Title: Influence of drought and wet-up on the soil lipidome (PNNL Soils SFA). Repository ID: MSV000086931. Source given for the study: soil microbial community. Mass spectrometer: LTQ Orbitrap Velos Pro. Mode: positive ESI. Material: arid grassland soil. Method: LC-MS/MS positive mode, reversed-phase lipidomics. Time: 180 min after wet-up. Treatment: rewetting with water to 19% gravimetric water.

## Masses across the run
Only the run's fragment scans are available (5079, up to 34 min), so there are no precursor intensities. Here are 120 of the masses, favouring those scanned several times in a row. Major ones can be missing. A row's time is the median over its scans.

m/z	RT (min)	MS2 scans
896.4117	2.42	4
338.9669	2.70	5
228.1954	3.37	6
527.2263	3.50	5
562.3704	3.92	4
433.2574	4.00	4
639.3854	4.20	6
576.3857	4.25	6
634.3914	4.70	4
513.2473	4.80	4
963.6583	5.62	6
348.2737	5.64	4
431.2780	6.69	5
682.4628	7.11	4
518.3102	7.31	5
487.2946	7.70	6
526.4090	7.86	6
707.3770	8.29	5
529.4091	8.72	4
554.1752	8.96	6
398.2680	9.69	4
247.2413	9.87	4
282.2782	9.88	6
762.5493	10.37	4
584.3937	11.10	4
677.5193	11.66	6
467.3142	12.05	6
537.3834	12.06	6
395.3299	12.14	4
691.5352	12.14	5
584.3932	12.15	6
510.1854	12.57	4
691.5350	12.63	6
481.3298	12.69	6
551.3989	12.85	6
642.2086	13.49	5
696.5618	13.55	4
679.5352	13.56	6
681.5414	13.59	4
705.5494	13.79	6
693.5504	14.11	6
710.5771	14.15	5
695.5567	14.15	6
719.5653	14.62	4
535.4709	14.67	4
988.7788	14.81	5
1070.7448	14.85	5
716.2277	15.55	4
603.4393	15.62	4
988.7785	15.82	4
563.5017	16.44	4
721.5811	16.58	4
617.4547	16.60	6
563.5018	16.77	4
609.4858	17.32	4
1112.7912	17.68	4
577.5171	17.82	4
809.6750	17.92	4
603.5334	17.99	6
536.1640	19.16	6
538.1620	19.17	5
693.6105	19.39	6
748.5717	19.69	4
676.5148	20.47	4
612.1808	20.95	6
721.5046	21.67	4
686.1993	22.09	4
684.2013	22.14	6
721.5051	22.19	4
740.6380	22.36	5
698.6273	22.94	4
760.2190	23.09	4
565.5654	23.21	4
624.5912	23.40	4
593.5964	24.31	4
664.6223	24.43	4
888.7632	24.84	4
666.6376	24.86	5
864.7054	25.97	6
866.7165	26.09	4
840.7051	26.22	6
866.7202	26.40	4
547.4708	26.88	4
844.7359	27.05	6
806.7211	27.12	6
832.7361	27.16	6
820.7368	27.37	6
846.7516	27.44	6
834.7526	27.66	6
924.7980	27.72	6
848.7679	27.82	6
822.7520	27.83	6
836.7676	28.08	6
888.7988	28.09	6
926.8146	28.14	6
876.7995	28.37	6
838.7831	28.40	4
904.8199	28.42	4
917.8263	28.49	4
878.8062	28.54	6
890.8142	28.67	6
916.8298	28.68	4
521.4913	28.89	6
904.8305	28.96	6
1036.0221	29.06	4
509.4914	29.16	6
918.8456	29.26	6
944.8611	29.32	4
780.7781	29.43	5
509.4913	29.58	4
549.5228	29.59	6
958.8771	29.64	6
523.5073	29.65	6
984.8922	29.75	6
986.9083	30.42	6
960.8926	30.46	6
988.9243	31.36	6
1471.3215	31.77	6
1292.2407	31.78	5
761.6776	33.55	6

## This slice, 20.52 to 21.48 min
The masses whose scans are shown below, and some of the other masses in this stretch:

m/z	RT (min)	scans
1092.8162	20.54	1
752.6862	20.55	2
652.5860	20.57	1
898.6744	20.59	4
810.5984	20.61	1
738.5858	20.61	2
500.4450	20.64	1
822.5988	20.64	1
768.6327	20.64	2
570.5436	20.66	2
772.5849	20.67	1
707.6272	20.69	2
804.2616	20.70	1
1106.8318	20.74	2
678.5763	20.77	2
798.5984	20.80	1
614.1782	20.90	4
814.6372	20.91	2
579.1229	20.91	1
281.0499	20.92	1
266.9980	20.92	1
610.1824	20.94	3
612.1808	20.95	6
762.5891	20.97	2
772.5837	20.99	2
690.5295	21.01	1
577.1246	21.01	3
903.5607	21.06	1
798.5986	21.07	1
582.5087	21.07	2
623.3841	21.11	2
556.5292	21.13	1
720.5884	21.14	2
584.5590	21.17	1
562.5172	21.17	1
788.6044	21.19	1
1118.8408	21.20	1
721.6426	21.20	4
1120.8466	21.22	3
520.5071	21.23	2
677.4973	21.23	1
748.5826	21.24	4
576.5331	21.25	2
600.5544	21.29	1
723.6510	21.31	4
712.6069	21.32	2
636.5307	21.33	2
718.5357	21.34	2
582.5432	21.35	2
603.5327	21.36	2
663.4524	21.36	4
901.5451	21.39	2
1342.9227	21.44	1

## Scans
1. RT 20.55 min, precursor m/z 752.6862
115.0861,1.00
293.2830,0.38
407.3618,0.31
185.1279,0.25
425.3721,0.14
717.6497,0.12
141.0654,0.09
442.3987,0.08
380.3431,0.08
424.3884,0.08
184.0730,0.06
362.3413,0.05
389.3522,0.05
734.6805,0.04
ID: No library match. Candidate ion formulas, none certain: C45H90N3O5+, score 0.70. Under C45H90N3O5+: peaks explained: 717.6497 C45H85N2O4+, 442.3987 C25H52N3O3+, 425.3721 C25H49N2O3+, 424.3884 C25H50N3O2+, 407.3618 C25H47N2O2+, 389.3522 C25H45N2O+, 362.3413 C24H44NO+, 293.2830 C20H37O+, 185.1279 C9H17N2O2+, 141.0654 C6H9N2O2+, 115.0861 C5H11N2O+. Mass differences fit H2O + NH3 to 717.6497.

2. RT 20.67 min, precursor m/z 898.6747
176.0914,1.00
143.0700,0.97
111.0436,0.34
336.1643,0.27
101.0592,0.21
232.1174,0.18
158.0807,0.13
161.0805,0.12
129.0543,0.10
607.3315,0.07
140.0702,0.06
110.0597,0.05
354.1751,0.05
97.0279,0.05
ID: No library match. No formula scored well. Low-mass fragments fit 161.0805 C7H13O4+, 158.0807 C7H12NO3+, 143.0700 C7H11O3+, 140.0702 C7H10NO2+, 129.0543 C6H9O3+, 111.0436 C6H7O2+, 101.0592 C5H9O2+.

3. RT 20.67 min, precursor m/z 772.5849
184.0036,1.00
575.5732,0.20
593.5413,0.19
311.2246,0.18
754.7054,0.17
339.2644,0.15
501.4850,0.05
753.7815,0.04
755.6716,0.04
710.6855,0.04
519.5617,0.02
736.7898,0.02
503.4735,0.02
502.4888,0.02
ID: Ion formula probably C43H83NO8P+. This scan alone may not settle the call.

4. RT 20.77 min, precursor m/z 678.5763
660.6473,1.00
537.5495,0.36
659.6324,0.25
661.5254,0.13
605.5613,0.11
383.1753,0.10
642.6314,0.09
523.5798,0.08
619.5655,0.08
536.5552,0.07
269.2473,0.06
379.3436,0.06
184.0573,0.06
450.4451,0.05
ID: Likely inorganic or metal-containing ion. Confidence 0.65.

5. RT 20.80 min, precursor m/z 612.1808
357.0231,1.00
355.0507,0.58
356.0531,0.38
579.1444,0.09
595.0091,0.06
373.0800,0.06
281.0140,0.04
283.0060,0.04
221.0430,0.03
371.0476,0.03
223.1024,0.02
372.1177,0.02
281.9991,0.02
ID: Likely siloxane background ion. This scan alone may not settle the call. Confidence 0.93.

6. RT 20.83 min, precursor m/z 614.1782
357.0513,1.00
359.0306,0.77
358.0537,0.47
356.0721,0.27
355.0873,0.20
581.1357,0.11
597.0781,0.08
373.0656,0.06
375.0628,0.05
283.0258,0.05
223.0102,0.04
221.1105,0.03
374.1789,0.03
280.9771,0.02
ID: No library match. Candidate ion formulas, none certain: C29H32N3O10S+, score 0.12.

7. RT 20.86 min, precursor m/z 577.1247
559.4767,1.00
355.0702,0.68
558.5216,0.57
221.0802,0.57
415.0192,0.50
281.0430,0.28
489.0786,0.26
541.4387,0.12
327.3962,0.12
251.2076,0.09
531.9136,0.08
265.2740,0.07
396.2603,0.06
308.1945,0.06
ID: Likely siloxane background ion. This scan alone may not settle the call. Confidence 0.93.

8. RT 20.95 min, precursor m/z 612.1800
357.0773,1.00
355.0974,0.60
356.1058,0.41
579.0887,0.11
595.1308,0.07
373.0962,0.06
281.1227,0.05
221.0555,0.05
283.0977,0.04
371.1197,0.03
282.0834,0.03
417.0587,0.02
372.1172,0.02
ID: Likely siloxane background ion. This scan alone may not settle the call. Confidence 0.93.

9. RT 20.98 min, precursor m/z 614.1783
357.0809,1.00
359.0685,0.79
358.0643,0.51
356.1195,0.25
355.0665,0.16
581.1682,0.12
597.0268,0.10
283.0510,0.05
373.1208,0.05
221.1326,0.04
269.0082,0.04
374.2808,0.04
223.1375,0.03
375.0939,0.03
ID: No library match. Candidate ion formulas, none certain: C29H32N3O10S+, score 0.08.

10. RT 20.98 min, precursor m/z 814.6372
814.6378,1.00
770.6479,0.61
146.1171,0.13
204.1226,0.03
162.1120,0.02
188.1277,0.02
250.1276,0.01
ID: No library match. No formula scored well. Mass differences fit CO2 to 770.6479. Low-mass fragments fit 146.1171 C7H16NO2+.

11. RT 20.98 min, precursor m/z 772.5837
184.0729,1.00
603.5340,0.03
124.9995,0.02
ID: C43H83NO8P+; most likely C43H82NO8P as [M+H]+. No structure assigned. Confidence 0.99. Class: Glycerophospholipids.
Assigned peaks: 184.0729 C5H15NO4P+

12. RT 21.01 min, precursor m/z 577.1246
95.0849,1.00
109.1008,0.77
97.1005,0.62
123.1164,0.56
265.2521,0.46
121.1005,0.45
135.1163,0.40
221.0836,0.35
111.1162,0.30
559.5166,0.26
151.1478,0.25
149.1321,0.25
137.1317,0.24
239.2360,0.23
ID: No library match. No formula scored well. Low-mass fragments fit 151.1478 C11H19+, 149.1321 C11H17+, 137.1317 C10H17+, 135.1163 C10H15+, 123.1164 C9H15+, 121.1005 C9H13+, 111.1162 C8H15+, 109.1008 C8H13+, 97.1005 C7H13+, 95.0849 C7H11+.

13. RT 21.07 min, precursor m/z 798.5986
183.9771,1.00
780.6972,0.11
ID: Ion formula probably C45H85NO8P+. This scan alone may not settle the call. Confidence 0.73.

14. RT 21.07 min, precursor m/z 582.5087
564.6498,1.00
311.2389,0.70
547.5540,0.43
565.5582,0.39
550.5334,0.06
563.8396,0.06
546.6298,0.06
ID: Ion formula C35H68NO5+; adduct and structure open. This scan alone may not settle the call. Much of the strong signal is not assigned to this ion.

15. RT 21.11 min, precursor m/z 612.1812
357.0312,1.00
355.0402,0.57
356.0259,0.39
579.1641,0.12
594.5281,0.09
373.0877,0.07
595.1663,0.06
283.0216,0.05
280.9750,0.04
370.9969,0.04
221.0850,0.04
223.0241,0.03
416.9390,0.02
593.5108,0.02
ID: Likely siloxane background ion. This scan alone may not settle the call. Confidence 0.93.

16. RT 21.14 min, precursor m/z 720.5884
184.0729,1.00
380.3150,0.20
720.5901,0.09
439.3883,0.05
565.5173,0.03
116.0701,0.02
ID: Level 3: PC O-32:0 | C40H82NO7P | [M+H]+.
Assigned peaks: 720.5901 C40H83NO7P+ precursor; 380.3150 C23H42NO3+; 184.0729 C5H15NO4P+

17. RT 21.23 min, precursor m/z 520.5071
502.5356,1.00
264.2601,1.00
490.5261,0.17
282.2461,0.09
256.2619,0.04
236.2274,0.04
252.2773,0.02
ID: Ion formula probably C34H66NO2+. This scan alone may not settle the call. Much of the strong signal is not assigned to this ion.

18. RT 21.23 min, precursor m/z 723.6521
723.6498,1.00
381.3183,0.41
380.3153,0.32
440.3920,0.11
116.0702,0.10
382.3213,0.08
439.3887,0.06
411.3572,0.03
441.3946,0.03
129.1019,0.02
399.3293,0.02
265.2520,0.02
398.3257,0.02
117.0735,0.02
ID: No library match. No formula scored well. Low-mass fragments fit 129.1019 C6H13N2O+, 116.0702 C5H10NO2+.

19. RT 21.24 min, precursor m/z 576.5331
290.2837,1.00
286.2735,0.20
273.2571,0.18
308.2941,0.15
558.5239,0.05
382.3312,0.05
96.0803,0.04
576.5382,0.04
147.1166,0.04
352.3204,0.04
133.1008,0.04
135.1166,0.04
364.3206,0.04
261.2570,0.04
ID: Probably Cer 37:3;O2, C37H69NO3, as [M+H]+. Confidence 0.86.
Assigned peaks: 576.5382 C37H70NO3+ precursor; 558.5239 C37H68NO2+ (H2O lost); 382.3312 C23H44NO3+; 352.3204 C22H42NO2+; 308.2941 C20H38NO+; 290.2837 C20H36N+; 286.2735 C17H36NO2+; 273.2571 C20H33+; 147.1166 C11H15+; 96.0803 C6H10N+

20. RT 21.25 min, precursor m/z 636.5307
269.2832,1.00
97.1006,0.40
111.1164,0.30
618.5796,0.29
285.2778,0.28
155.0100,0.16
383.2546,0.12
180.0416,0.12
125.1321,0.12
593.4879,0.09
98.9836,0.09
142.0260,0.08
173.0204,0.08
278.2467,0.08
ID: Lipid PE O-30:0 (C35H74NO6P, [M+H]+); chains and positions are not fixed. Confidence 0.90.
Assigned peaks: 593.4879 C33H70O6P+ (C2H5N lost); 383.2546 C18H40O6P+; 285.2778 C18H37O2+; 278.2467 C18H32NO+; 269.2832 C18H37O+; 180.0416 C5H11NO4P+; 173.0204 C3H10O6P+; 155.0100 C3H8O5P+; 142.0260 C2H9NO4P+; 125.1321 C9H17+; 111.1164 C8H15+; 98.9836 H4O4P+; 97.1006 C7H13+

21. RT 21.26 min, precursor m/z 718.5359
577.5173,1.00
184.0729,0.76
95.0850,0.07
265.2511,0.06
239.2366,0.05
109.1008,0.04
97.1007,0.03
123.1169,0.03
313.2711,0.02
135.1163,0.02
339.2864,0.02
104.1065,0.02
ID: Ion formula C39H77NO8P+; adduct and structure open. Confidence 1.00. Class: Glycerophospholipids.
Assigned peaks: 577.5173 C37H69O4+; 265.2511 C18H33O+; 239.2366 C16H31O+; 184.0729 C5H15NO4P+; 109.1008 C8H13+; 95.0850 C7H11+

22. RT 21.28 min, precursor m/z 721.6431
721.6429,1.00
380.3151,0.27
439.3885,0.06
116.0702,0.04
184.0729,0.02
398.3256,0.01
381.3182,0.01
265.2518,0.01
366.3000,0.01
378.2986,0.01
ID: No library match. Candidate ion formulas, none certain: C44H85N2O5+, score 0.74. Under C44H85N2O5+: fragments: 439.3885 C26H51N2O3+, 398.3256 C23H44NO4+, 380.3151 C23H42NO3+, 265.2518 C18H33O+, 116.0702 C5H10NO2+.

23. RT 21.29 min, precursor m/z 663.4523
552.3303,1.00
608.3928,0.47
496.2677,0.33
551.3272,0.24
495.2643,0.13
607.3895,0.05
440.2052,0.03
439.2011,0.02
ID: C42H64O4P+; most likely C42H63O4P as [M+H]+. No structure assigned. Much of the strong signal is not assigned to this ion.

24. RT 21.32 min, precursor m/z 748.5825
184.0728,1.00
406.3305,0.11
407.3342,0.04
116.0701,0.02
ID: PC 33:0, C41H82NO8P, [M+H]+; phosphatidylcholine by its class-specific fragments. Only the total of carbons and double bonds is known.
Assigned peaks: 406.3305 C25H44NO3+; 184.0728 C5H15NO4P+

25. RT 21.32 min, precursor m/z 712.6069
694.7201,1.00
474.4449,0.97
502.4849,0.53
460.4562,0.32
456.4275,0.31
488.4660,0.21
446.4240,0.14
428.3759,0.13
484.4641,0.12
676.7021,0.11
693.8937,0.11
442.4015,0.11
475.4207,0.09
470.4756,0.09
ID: Ion formula C42H82NO7+; adduct and structure open. This scan alone may not settle the call.

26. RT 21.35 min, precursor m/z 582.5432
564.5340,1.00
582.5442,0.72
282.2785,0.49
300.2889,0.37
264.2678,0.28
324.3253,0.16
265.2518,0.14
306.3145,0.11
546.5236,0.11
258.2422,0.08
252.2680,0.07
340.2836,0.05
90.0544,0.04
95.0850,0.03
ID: Ion formula C36H72NO4+; adduct and structure open. Confidence 1.00. Class: Sphingolipids.
Assigned peaks: 582.5442 C36H72NO4+ precursor; 564.5340 C36H70NO3+ (H2O lost); 546.5236 C36H68NO2+ (2 H2O lost); 340.2836 C20H38NO3+; 324.3253 C21H42NO+; 306.3145 C21H40N+; 300.2889 C18H38NO2+; 282.2785 C18H36NO+; 265.2518 C18H33O+; 264.2678 C18H34N+; 258.2422 C15H32NO2+; 252.2680 C17H34N+

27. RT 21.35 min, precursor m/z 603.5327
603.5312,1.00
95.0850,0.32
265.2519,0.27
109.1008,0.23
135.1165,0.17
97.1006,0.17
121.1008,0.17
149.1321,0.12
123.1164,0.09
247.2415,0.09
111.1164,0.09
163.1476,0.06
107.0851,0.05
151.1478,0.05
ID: C39H71O4+; most likely C39H72O5 as [M+H-H2O]+. No structure assigned. Confidence 0.96. Class: Glycerolipids.
Assigned peaks: 603.5312 C39H71O4+ precursor; 265.2519 C18H33O+; 247.2415 C18H31+; 163.1476 C12H19+; 151.1478 C11H19+; 149.1321 C11H17+; 135.1165 C10H15+; 123.1164 C9H15+; 121.1008 C9H13+; 111.1164 C8H15+; 109.1008 C8H13+; 107.0851 C8H11+; 97.1006 C7H13+; 95.0850 C7H11+

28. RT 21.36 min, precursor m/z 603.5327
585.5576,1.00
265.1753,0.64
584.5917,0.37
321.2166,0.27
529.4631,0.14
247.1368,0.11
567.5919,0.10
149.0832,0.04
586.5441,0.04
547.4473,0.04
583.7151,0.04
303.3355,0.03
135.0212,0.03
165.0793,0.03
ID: Ion formula C39H71O4+; adduct and structure open. This scan alone may not settle the call. Much of the strong signal is not assigned to this ion.

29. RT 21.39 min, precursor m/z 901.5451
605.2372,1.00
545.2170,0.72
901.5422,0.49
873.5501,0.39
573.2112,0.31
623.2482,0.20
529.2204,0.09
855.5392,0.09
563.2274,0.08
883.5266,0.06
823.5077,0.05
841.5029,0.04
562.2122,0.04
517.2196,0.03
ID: Ion formula probably C55H73N4O7+. Confidence 0.64.
Assigned peaks: 901.5422 C55H73N4O7+ precursor; 873.5501 C54H73N4O6+ (CO lost); 855.5392 C54H71N4O5+ (CH2O2 lost); 623.2482 C35H35N4O7+; 605.2372 C35H33N4O6+; 573.2112 C34H29N4O5+; 563.2274 C33H31N4O5+; 545.2170 C33H29N4O4+
Ranked candidates for C55H72N4O7 [M+H]+: 0.43 C=Cc1c(C)c2cc3nc(c4c5[nH]c(cc6nc(cc1[nH]2)C(C=O)=C6CC)c(C)c5C(=O)C4(O)C(=O)OC)C(CCC(=O)OCC=C(C)CCCC(C)CCCC(C)CCCC(C)C)C3C; 0.57 not listed

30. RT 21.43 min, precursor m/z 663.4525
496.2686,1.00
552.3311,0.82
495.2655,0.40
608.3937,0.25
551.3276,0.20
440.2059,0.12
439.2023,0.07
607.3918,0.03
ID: Ion formula C42H64O4P+; adduct and structure open.

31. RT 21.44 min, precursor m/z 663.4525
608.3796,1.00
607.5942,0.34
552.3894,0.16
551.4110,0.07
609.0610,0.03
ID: Ion formula C42H64O4P+; adduct and structure open. This scan alone may not settle the call. Much of the strong signal is not assigned to this ion.

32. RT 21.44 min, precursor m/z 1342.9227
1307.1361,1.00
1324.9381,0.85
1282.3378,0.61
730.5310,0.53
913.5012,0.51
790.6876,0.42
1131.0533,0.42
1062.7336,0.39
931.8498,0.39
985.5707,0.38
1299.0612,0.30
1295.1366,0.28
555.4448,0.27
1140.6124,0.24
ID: Ion formula C84H130NO8P2+; adduct and structure open. Another ion of the same compound would help confirm this.

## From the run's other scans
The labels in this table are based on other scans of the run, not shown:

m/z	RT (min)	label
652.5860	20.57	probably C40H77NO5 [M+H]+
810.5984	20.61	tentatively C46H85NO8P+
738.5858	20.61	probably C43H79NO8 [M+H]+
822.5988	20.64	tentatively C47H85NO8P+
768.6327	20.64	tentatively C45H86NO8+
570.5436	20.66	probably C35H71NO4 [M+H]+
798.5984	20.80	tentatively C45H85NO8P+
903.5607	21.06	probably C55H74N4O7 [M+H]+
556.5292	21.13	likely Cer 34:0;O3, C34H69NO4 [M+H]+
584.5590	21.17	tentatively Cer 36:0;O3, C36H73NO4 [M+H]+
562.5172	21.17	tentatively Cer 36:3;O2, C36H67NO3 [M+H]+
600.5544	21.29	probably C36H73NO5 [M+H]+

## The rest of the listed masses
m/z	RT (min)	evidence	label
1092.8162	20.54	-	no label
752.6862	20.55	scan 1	no label
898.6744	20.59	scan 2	no label
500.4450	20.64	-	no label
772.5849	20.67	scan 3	tentatively C43H83NO8P+
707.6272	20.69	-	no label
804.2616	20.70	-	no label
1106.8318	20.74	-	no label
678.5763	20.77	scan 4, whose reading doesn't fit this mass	no label
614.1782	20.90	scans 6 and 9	no label
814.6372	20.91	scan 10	no label
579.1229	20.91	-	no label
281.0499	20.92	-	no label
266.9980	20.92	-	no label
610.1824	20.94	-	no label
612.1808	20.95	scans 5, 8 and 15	probably a siloxane background ion
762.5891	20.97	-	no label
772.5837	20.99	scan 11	probably C43H82NO8P [M+H]+
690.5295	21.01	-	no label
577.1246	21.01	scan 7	probably a siloxane background ion
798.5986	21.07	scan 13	tentatively C45H85NO8P+
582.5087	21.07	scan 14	probably C35H68NO5+ (the spectrum may be mixed)
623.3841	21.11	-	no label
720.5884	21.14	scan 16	PC O-32:0, C40H82NO7P [M+H]+
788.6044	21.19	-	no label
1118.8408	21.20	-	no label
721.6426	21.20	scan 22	no label
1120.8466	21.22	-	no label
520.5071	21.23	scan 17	tentatively C34H66NO2+ (the spectrum may be mixed)
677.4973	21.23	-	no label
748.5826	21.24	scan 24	PC 33:0, C41H82NO8P [M+H]+
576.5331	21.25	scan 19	likely Cer 37:3;O2, C37H69NO3 [M+H]+
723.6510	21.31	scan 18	no label
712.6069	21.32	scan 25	probably C42H82NO7+
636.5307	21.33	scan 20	PE O-30:0, C35H74NO6P [M+H]+
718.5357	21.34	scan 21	C39H77NO8P+
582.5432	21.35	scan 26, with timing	probably [M+H-H2O]+ of the molecule that gives 600.5544 (C36H73NO5)
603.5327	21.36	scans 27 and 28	probably C39H72O5 [M+H-H2O]+
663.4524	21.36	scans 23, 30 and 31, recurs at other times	probably C42H63O4P [M+H]+ (the spectrum may be mixed) (perhaps background, or a peak's tail)
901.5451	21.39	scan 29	tentatively C55H73N4O7+
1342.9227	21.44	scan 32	probably C84H130NO8P2+

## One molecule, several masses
- At 21.29 min, 2 masses probably come from one molecule, C36H73NO5: 600.5544 [M+H]+ and 582.5432 [M+H-H2O]+.